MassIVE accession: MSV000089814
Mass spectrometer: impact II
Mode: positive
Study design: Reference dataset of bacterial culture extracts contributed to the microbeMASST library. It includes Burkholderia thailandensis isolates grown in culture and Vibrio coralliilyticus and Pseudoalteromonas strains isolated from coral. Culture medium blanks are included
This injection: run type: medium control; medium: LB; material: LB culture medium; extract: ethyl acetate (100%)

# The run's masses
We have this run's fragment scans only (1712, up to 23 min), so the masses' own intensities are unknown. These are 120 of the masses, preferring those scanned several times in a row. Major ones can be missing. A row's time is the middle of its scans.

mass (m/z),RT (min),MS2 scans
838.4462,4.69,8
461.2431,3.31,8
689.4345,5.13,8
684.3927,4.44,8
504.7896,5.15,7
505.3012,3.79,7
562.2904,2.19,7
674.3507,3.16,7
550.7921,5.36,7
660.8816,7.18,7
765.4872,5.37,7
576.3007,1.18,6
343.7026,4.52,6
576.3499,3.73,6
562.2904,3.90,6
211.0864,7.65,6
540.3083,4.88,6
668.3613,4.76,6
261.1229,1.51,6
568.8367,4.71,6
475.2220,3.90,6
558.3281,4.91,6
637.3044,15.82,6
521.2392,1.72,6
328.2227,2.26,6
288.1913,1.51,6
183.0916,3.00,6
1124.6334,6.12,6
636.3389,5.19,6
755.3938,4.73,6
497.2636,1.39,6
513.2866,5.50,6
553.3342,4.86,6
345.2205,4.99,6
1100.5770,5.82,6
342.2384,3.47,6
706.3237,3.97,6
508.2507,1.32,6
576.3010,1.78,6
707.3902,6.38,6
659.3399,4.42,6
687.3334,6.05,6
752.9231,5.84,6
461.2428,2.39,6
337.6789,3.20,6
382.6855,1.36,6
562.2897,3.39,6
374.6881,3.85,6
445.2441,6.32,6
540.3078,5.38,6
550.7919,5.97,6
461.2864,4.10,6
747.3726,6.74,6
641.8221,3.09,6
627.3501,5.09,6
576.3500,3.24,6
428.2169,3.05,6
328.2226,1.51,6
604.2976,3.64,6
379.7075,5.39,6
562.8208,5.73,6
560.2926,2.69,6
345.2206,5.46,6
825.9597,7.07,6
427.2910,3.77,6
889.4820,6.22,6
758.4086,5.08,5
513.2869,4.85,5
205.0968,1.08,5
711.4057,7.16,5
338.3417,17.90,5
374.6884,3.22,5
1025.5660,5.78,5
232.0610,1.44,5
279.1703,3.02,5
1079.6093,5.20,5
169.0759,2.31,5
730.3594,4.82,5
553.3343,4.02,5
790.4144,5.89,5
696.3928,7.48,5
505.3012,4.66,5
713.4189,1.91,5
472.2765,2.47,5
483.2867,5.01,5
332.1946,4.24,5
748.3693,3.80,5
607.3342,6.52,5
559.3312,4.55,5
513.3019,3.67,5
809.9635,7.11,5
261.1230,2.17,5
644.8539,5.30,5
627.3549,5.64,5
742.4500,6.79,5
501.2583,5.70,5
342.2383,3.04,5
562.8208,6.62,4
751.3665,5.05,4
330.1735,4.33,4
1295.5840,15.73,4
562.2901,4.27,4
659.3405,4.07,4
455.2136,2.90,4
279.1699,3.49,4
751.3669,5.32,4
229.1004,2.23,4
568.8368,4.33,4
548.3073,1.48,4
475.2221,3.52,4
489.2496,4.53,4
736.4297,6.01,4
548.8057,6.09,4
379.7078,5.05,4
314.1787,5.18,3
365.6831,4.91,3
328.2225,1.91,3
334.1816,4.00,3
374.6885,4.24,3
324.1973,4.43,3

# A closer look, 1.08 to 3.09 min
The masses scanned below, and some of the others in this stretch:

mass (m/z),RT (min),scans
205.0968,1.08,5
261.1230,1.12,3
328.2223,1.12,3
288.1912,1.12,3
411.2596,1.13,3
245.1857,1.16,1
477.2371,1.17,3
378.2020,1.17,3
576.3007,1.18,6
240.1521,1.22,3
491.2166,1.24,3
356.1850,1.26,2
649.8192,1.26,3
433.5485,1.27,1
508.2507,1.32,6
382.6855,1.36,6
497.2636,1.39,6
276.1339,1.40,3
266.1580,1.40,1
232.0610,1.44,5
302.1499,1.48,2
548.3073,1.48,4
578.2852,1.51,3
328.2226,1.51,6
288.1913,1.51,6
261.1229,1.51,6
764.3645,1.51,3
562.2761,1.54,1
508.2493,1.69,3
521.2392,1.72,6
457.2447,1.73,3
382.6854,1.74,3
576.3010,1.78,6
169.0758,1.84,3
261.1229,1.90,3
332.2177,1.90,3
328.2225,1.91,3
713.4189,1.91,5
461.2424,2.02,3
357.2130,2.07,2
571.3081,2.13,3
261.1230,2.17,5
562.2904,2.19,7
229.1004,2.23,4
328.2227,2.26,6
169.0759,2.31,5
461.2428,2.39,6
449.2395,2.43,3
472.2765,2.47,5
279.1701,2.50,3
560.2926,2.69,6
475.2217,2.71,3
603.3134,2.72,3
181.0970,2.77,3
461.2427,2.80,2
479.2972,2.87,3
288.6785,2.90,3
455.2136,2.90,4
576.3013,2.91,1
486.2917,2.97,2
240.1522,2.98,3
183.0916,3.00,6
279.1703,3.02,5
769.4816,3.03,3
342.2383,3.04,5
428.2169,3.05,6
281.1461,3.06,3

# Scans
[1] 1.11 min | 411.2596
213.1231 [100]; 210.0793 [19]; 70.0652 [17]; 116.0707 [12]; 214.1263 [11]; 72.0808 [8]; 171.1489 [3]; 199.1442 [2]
[M+H]+ of C20H34N4O5; probably CC(C)C(N)C(=O)NC(C(=O)N1CCCC1C(=O)N1CCCC1C(=O)O)C(C)C or a near isomer.
Peak formulas, by exact mass:
m/z 70.0652 C4H8N+
m/z 72.0808 C4H10N+
m/z 116.0707 C5H10NO2+
m/z 210.0793 C13H10N2O+•
m/z 213.1231 C10H17N2O3+

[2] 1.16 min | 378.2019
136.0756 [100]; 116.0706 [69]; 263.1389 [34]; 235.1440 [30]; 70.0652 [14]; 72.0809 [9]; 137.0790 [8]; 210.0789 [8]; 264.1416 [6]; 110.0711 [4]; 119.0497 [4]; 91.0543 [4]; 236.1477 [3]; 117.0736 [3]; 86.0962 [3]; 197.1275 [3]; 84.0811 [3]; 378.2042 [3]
Ion C19H28N3O5+, likely [M+H]+ of C19H27N3O5; structure open.
Peak formulas, by exact mass:
m/z 70.0652 C4H8N+
m/z 72.0809 C4H10N+
m/z 110.0711 C5H8N3+
m/z 116.0706 C5H10NO2+
m/z 136.0756 C8H10NO+
m/z 235.1440 C13H19N2O2+
m/z 263.1389 C14H19N2O3+
m/z 378.2042 precursor
Possible structures for C19H27N3O5 [M+H]+ (probability):
0.27 Val-Tyr-Pro, CC(C)C(N)C(=O)NC(Cc1ccc(O)cc1)C(=O)N1CCCC1C(=O)O
0.20 Tyr-Val-Pro, CC(C)C(NC(=O)C(N)Cc1ccc(O)cc1)C(=O)N1CCCC1C(=O)O
0.53 other

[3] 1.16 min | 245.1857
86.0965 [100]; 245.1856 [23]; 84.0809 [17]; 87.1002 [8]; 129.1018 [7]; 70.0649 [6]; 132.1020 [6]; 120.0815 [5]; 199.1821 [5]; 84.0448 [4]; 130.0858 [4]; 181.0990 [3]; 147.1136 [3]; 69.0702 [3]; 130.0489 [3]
[M+H]+ of C12H24N2O3; probably H-Ile-Leu-OH, CCC(C)C(N)C(=O)NC(CC(C)C)C(=O)O or a near isomer.
Peak formulas, by exact mass:
m/z 70.0649 C4H8N+
m/z 84.0448 C4H6NO+
m/z 84.0809 C5H10N+
m/z 86.0965 C5H12N+
m/z 129.1018 C6H13N2O+
m/z 132.1020 C6H14NO2+
m/z 245.1856 precursor

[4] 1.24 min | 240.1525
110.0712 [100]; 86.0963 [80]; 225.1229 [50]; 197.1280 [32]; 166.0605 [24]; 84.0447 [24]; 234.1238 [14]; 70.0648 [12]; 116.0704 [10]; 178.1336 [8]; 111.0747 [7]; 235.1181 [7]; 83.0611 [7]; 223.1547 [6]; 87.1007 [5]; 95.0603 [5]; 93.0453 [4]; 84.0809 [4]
By mass alone: 110.0712 C5H8N3+, 86.0963 C5H12N+, 83.0611 C4H7N2+, 70.0648 C4H8N+. Formula: undetermined. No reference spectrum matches.

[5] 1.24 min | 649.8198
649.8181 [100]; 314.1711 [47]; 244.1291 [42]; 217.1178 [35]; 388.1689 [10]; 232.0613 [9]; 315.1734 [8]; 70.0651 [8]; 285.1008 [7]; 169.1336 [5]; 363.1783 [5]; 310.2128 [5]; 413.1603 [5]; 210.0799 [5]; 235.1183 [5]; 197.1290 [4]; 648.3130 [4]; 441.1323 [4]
By mass alone: 70.0651 C4H8N+. Formula: undetermined. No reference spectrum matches.

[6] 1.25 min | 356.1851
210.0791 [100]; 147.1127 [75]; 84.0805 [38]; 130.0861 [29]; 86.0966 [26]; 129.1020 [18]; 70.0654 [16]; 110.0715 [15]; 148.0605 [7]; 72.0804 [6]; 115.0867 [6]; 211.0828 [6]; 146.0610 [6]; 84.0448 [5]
Ion formula probably C21H26NO4+. The call may need more than this one scan. Some main peaks are unassigned, so the spectrum may be mixed.

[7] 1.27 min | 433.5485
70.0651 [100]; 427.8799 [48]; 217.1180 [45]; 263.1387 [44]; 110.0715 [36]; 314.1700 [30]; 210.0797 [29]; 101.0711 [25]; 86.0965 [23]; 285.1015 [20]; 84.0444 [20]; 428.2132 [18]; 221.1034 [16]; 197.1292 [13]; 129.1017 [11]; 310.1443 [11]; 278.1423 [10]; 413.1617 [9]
By mass alone: 101.0711 C4H9N2O+, 86.0965 C5H12N+, 84.0444 C4H6NO+, 70.0651 C4H8N+. Formula: undetermined. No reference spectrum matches.

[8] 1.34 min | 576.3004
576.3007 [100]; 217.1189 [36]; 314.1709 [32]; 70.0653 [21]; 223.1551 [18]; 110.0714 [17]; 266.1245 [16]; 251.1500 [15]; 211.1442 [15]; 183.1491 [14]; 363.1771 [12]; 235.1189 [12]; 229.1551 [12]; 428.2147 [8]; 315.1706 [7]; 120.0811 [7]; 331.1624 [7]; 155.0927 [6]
Ion formula probably C23H42N7O10+. The call may need more than this one scan.
Peak formulas, by exact mass:
m/z 70.0653 C4H8N+
m/z 110.0714 C5H8N3+
m/z 155.0927 C6H11N4O+
m/z 211.1442 C11H19N2O2+
m/z 314.1709 C14H24N3O5+
m/z 315.1706 C18H23N2O3+
m/z 331.1624 C13H23N4O6+
m/z 363.1771 C15H27N2O8+
m/z 428.2147 C18H30N5O7+
m/z 576.3007 precursor

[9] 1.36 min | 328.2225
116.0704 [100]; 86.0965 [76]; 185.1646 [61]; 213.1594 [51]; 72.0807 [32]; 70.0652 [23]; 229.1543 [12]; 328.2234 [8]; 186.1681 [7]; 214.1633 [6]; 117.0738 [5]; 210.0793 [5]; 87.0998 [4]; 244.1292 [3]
Ion C16H30N3O4+, likely [M+H]+ of C16H29N3O4; structure open.
Peak formulas, by exact mass:
m/z 70.0652 C4H8N+
m/z 72.0807 C4H10N+
m/z 86.0965 C5H12N+
m/z 116.0704 C5H10NO2+
m/z 185.1646 C10H21N2O+
m/z 213.1594 C11H21N2O2+
m/z 328.2234 precursor
Possible structures for C16H29N3O4 [M+H]+ (probability):
0.10 Ile-Val-Pro, CCC(C)C(N)C(=O)NC(C(=O)N1CCCC1C(=O)O)C(C)C
0.08 Val-Ile-Pro, CCC(C)C(NC(=O)C(N)C(C)C)C(=O)N1CCCC1C(=O)O
0.06 Leu-Val-Pro, CC(C)CC(N)C(=O)NC(C(=O)N1CCCC1C(=O)O)C(C)C
0.04 Val-Leu-Pro, CC(C)CC(NC(=O)C(N)C(C)C)C(=O)N1CCCC1C(=O)O
0.72 other

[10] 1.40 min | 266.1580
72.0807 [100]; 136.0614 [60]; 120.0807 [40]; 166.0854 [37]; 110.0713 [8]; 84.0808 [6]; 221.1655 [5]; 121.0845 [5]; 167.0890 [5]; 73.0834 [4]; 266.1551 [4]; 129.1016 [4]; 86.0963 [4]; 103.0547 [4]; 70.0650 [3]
By mass alone: 110.0713 C5H8N3+, 84.0808 C5H10N+, 72.0807 C4H10N+. Formula: undetermined. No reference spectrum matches.

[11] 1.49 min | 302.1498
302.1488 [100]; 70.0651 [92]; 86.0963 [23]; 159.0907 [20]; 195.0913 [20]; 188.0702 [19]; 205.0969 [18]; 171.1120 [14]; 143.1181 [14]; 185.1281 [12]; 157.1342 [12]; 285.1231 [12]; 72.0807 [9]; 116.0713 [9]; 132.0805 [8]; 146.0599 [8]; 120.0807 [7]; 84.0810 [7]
Tentatively prolyltryptophan, O=C(O)C(Cc1c[nH]c2ccccc12)NC(=O)C1CCCN1 or a related isomer (C16H19N3O3, [M+H]+). Class: Carboxylic acids and derivatives.
Peak formulas, by exact mass:
m/z 70.0651 C4H8N+
m/z 72.0807 C4H10N+
m/z 84.0810 C5H10N+
m/z 86.0963 C5H12N+
m/z 116.0713 C5H10NO2+
m/z 132.0805 C9H10N+
m/z 143.1181 C7H15N2O+
m/z 146.0599 C9H8NO+
m/z 171.1120 C8H15N2O2+
m/z 188.0702 C11H10NO2+
m/z 195.0913 C13H11N2+
m/z 205.0969 C11H13N2O2+
m/z 285.1231 C16H17N2O3+
m/z 302.1488 precursor

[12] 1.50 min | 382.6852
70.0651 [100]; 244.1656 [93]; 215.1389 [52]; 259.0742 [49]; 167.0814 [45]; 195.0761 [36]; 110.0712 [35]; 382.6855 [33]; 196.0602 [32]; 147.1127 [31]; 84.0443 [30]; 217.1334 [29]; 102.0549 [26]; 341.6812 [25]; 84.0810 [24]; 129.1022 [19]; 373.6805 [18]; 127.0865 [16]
By mass alone: 147.1127 C6H15N2O2+, 110.0712 C5H8N3+, 102.0549 C4H8NO2+, 84.0810 C5H10N+, 84.0443 C4H6NO+, 70.0651 C4H8N+. Formula: undetermined. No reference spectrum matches.

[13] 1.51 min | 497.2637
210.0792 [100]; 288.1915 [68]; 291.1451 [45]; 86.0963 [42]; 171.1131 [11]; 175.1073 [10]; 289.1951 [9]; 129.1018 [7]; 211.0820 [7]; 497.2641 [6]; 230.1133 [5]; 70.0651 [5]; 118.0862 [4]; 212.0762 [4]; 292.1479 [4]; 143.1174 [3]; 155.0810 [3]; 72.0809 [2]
By mass alone: 171.1131 C8H15N2O2+, 86.0963 C5H12N+. Formula: undetermined. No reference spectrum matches.

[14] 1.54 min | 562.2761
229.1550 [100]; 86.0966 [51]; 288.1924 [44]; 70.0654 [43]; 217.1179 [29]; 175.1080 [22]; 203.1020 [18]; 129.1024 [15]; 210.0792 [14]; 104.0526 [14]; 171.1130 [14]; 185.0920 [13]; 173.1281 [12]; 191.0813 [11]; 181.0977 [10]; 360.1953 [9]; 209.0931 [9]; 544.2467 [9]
By mass alone: 171.1130 C8H15N2O2+, 129.1024 C6H13N2O+, 86.0966 C5H12N+, 70.0654 C4H8N+. Ranked ion formulas (unconfirmed): C29H44N3O4S2+, score 0.13. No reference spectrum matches.

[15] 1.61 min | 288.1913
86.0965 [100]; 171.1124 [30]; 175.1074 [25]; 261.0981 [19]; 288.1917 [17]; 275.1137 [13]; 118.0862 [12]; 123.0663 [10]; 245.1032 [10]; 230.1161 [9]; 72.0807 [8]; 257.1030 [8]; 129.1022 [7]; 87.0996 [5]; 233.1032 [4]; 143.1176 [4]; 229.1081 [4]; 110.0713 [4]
Ion formula probably C13H26N3O4+.
Peak formulas, by exact mass:
m/z 72.0807 C4H10N+
m/z 86.0965 C5H12N+
m/z 118.0862 C5H12NO2+
m/z 129.1022 C6H13N2O+
m/z 143.1176 C7H15N2O+
m/z 171.1124 C8H15N2O2+
m/z 175.1074 C7H15N2O3+
m/z 288.1917 precursor
Possible structures for C13H25N3O4 [M+H]+ (probability):
0.12 Leu-Gly-Val, CC(C)CC(N)C(=O)NCC(=O)NC(C(=O)O)C(C)C
0.09 Ile-Gly-Val, CCC(C)C(N)C(=O)NCC(=O)NC(C(=O)O)C(C)C
0.79 other

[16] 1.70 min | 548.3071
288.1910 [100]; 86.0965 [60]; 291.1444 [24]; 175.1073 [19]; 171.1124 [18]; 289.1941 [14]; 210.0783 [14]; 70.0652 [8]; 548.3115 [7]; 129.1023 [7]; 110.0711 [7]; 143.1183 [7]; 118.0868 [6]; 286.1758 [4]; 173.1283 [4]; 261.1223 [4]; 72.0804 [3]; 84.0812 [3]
By mass alone: 143.1183 C7H15N2O+, 129.1023 C6H13N2O+, 118.0868 C5H12NO2+, 110.0711 C5H8N3+, 86.0965 C5H12N+, 70.0652 C4H8N+. Ranked ion formulas (unconfirmed): C27H42N5O7+, score 0.09. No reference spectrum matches.

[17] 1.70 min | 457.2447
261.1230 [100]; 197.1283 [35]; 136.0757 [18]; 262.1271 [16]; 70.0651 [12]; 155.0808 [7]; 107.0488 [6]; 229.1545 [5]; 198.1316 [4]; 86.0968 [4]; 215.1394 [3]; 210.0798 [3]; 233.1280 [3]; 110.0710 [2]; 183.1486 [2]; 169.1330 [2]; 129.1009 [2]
Tentatively Mabetailiamide, CC(C)C1NC(=O)C2CCCN2C(=O)C(Cc2ccc(O)cc2)NC(=O)C2CCCN2C1=O or a related isomer (C24H32N4O5, [M+H]+).
Peak formulas, by exact mass:
m/z 70.0651 C4H8N+
m/z 107.0488 C7H7O+
m/z 136.0757 C8H10NO+
m/z 155.0808 C7H11N2O2+
m/z 197.1283 C10H17N2O2+
m/z 261.1230 C14H17N2O3+

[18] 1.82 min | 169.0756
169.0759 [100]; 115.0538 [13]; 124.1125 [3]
Ion C11H9N2+, likely [M+H]+ of C11H8N2; structure open. A better scan would help confirm this.
Peak formulas, by exact mass:
m/z 115.0538 C9H7+
m/z 169.0759 precursor
Possible structures for C11H8N2 [M+H]+ (probability):
0.40 Norharman, c1ccc2c(c1)[nH]c1cnccc12
0.08 Carboline, c1ccc2c(c1)[nH]c1ncccc12
0.04 2-phenylpent-2-enedinitrile, N#CCC=C(C#N)c1ccccc1
0.48 other

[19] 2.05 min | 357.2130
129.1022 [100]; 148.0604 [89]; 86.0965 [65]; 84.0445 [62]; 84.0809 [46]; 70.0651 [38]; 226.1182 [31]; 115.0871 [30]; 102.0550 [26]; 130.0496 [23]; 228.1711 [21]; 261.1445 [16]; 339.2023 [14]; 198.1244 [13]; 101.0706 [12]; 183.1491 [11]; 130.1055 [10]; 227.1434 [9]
Ion C16H29N4O5+, likely [M+H]+ of C16H28N4O5; structure open.
Peak formulas, by exact mass:
m/z 70.0651 C4H8N+
m/z 84.0445 C4H6NO+
m/z 84.0809 C5H10N+
m/z 86.0965 C5H12N+
m/z 101.0706 C4H9N2O+
m/z 102.0550 C4H8NO2+
m/z 115.0871 C5H11N2O+
m/z 129.1022 C6H13N2O+
m/z 130.0496 C5H8NO3+
m/z 148.0604 C5H10NO4+
m/z 198.1244 C9H16N3O2+
m/z 226.1182 C10H16N3O3+
m/z 228.1711 C11H22N3O2+
m/z 261.1445 C11H21N2O5+
m/z 339.2023 C16H27N4O4+

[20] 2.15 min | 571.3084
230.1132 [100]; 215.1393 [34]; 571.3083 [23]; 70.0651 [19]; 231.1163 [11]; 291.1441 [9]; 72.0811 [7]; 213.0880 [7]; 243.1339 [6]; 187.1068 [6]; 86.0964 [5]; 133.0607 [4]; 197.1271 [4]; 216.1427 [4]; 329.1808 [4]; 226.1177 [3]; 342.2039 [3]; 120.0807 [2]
By mass alone: 86.0964 C5H12N+, 72.0811 C4H10N+, 70.0651 C4H8N+. Formula: undetermined. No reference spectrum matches.

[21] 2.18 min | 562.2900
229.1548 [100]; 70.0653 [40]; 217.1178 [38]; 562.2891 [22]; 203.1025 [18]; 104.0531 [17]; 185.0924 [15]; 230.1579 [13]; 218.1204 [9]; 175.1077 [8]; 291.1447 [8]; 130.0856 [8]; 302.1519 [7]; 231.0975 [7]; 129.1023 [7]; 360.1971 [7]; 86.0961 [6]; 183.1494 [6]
Ion C24H44N5O8S+, likely [M+H]+ of C24H43N5O8S; structure open.
Peak formulas, by exact mass:
m/z 70.0653 C4H8N+
m/z 86.0961 C5H12N+
m/z 104.0531 C4H10NS+
m/z 129.1023 C6H13N2O+
m/z 130.0856 C6H12NO2+
m/z 175.1077 C7H15N2O3+
m/z 185.0924 C8H13N2O3+
m/z 203.1025 C8H15N2O4+
m/z 217.1178 C9H17N2O4+
m/z 231.0975 C9H15N2O5+
m/z 562.2891 precursor

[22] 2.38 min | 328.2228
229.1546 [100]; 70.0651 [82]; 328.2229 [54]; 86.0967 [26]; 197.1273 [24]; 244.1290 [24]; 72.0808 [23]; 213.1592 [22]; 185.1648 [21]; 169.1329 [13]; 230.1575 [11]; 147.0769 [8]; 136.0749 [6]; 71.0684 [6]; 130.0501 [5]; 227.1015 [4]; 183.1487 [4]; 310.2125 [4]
Ion C16H30N3O4+, likely [M+H]+ of C16H29N3O4; structure open.
Peak formulas, by exact mass:
m/z 70.0651 C4H8N+
m/z 72.0808 C4H10N+
m/z 86.0967 C5H12N+
m/z 130.0501 C5H8NO3+
m/z 136.0749 C8H10NO+
m/z 147.0769 C5H11N2O3+
m/z 169.1329 C9H17N2O+
m/z 185.1648 C10H21N2O+
m/z 213.1592 C11H21N2O2+
m/z 244.1290 C10H18N3O4+
m/z 310.2125 C16H28N3O3+
m/z 328.2229 precursor
Possible structures for C16H29N3O4 [M+H]+ (probability):
0.18 Diprotin B, CC(C)CC(NC(=O)C1CCCN1C(=O)C(N)C(C)C)C(=O)O
0.13 CCC(C)C(NC(=O)C1CCCN1C(=O)C(N)C(C)C)C(=O)O
0.69 other

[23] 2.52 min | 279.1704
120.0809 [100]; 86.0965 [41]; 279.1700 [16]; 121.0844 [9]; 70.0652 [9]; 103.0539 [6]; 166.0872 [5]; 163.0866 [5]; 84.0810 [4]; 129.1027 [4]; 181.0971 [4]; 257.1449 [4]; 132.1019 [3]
Tentatively H-Leu-Phe-OH, CC(C)CC(N)C(=O)NC(Cc1ccccc1)C(=O)O or a related isomer (C15H22N2O3, [M+H]+).
Peak formulas, by exact mass:
m/z 70.0652 C4H8N+
m/z 84.0810 C5H10N+
m/z 86.0965 C5H12N+
m/z 103.0539 C8H7+
m/z 129.1027 C6H13N2O+
m/z 163.0866 C9H11N2O+
m/z 166.0872 C9H12NO2+
m/z 279.1700 precursor
Possible structures for C15H22N2O3 [M+H]+ (probability):
0.31 H-Leu-Phe-OH, CC(C)CC(N)C(=O)NC(Cc1ccccc1)C(=O)O
0.11 Phenylalanylisoleucine, CCC(C)C(NC(=O)C(N)Cc1ccccc1)C(=O)O
0.08 H-Ile-Phe, CCC(C)C(N)C(=O)NC(Cc1ccccc1)C(=O)O
0.03 H-Phe-Leu-OH, CC(C)CC(NC(=O)C(N)Cc1ccccc1)C(=O)O
0.47 other

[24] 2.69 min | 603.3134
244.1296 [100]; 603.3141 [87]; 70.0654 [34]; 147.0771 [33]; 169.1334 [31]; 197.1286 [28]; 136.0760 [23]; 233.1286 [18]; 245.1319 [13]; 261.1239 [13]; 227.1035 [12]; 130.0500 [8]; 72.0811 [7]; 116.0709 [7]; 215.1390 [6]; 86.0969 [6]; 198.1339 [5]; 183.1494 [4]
[M+H]+ of C29H42N6O8; probably CC(C)C(N)C(=O)N1CCCC1C(=O)NC(Cc1ccc(O)cc1)C(=O)N1CCCC1C(=O)NC(CCC(N)=O)C(=O)O or a near isomer.
Peak formulas, by exact mass:
m/z 70.0654 C4H8N+
m/z 72.0811 C4H10N+
m/z 86.0969 C5H12N+
m/z 116.0709 C5H10NO2+
m/z 130.0500 C5H8NO3+
m/z 136.0760 C8H10NO+
m/z 147.0771 C5H11N2O3+
m/z 169.1334 C9H17N2O+
m/z 197.1286 C10H17N2O2+
m/z 215.1390 C10H19N2O3+
m/z 233.1286 C13H17N2O2+
m/z 244.1296 C10H18N3O4+
m/z 261.1239 C14H17N2O3+
m/z 603.3141 precursor

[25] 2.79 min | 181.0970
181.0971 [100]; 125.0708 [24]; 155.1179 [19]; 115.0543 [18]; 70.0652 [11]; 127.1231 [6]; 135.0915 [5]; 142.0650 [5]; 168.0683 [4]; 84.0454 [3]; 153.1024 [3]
Composition C9H13N2O2+; not identified further.

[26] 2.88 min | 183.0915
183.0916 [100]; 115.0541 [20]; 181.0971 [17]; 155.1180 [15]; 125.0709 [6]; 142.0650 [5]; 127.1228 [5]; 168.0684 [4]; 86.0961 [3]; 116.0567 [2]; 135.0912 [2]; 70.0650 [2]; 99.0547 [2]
[M+H]+ of C12H10N2, probably Harman, Cc1nccc2c1[nH]c1ccccc12.

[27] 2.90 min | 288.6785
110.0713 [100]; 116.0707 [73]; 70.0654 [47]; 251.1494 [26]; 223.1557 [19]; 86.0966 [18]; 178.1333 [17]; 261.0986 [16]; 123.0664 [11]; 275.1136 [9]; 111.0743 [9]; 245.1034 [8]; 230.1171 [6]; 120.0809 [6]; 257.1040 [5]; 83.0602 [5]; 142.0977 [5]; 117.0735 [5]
By mass alone: 86.0966 C5H12N+, 70.0654 C4H8N+. Formula: undetermined. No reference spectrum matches.

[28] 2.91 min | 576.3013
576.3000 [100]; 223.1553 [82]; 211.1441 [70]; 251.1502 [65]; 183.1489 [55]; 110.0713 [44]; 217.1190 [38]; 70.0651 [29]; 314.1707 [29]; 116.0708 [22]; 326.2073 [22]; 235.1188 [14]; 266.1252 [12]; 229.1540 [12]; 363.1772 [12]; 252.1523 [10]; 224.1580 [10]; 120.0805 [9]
Ion formula probably C23H42N7O10+. The call may need more than this one scan.
Peak formulas, by exact mass:
m/z 70.0651 C4H8N+
m/z 110.0713 C5H8N3+
m/z 116.0708 C5H10NO2+
m/z 211.1441 C11H19N2O2+
m/z 223.1553 C11H19N4O+
m/z 266.1252 C11H16N5O3+
m/z 314.1707 C14H24N3O5+
m/z 326.2073 C16H28N3O4+
m/z 363.1772 C15H27N2O8+
m/z 576.3000 precursor

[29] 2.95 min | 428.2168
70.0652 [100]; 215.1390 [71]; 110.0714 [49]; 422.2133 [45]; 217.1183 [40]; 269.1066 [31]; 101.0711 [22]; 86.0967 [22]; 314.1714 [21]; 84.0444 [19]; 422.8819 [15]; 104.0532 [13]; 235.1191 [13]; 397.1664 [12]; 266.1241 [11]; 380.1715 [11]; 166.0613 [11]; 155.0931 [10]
By mass alone: 110.0714 C5H8N3+, 101.0711 C4H9N2O+, 86.0967 C5H12N+, 84.0444 C4H6NO+, 70.0652 C4H8N+. Formula: undetermined. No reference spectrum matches.

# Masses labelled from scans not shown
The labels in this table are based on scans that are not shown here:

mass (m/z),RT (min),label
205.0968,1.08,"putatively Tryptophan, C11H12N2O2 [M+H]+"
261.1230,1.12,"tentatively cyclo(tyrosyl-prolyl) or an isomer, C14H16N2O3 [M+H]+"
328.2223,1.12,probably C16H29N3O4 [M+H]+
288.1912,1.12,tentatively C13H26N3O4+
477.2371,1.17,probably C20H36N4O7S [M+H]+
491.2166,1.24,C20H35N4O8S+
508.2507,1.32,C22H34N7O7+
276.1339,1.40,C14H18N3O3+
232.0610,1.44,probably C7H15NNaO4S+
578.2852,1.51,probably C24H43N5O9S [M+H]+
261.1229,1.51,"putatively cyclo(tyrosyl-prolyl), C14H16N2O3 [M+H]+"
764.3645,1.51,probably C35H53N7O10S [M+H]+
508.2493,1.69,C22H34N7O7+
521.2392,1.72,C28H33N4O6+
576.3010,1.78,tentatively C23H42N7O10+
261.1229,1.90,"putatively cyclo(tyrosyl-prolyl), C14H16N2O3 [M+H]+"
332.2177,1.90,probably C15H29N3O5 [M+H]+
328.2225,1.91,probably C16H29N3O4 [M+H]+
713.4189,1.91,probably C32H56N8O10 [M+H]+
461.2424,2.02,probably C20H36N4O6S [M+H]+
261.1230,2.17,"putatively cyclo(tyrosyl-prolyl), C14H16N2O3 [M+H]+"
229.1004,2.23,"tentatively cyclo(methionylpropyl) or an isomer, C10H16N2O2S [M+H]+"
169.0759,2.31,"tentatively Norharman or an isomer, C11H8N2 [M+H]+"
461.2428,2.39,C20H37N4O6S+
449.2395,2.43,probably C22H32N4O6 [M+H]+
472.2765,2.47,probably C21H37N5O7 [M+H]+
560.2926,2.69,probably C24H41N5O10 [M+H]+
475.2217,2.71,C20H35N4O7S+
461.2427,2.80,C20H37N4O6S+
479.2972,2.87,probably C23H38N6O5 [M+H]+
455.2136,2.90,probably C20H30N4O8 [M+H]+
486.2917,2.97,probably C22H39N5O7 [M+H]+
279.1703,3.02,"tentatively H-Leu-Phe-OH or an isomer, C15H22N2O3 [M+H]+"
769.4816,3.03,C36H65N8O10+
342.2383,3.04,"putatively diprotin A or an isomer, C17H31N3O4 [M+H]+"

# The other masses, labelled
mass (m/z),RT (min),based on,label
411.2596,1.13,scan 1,"likely CC(C)C(N)C(=O)NC(C(=O)N1CCCC1C(=O)N1CCCC1C(=O)O)C(C)C or an isomer, C20H34N4O5 [M+H]+"
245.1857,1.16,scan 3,"likely H-Ile-Leu-OH or an isomer, C12H24N2O3 [M+H]+"
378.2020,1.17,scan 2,probably C19H27N3O5 [M+H]+
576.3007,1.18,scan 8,tentatively C23H42N7O10+
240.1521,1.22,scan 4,unassigned
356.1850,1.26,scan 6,tentatively C21H26NO4+ (the spectrum may be mixed)
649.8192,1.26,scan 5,unassigned
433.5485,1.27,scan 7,unassigned
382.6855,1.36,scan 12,unassigned
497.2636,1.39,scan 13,unassigned
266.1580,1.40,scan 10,unassigned
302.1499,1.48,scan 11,"tentatively prolyltryptophan or an isomer, C16H19N3O3 [M+H]+"
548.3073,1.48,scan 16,unassigned
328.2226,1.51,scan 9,probably C16H29N3O4 [M+H]+
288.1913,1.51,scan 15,tentatively C13H26N3O4+
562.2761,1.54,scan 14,unassigned
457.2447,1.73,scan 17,"tentatively Mabetailiamide or an isomer, C24H32N4O5 [M+H]+"
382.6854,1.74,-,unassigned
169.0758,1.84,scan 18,probably C11H8N2 [M+H]+
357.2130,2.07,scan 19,probably C16H28N4O5 [M+H]+
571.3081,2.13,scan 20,unassigned
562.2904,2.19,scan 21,probably C24H43N5O8S [M+H]+
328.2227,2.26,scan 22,probably C16H29N3O4 [M+H]+
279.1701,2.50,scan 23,"tentatively H-Leu-Phe-OH or an isomer, C15H22N2O3 [M+H]+"
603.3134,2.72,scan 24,"likely CC(C)C(N)C(=O)N1CCCC1C(=O)NC(Cc1ccc(O)cc1)C(=O)N1CCCC1C(=O)NC(CCC(N)=O)C(=O)O or an isomer, C29H42N6O8 [M+H]+"
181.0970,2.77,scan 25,probably C9H13N2O2+
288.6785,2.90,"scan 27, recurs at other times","unassigned (perhaps background, or a peak's tail)"
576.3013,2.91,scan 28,tentatively C23H42N7O10+
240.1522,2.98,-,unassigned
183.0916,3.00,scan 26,"likely Harman, C12H10N2 [M+H]+"
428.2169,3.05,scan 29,unassigned
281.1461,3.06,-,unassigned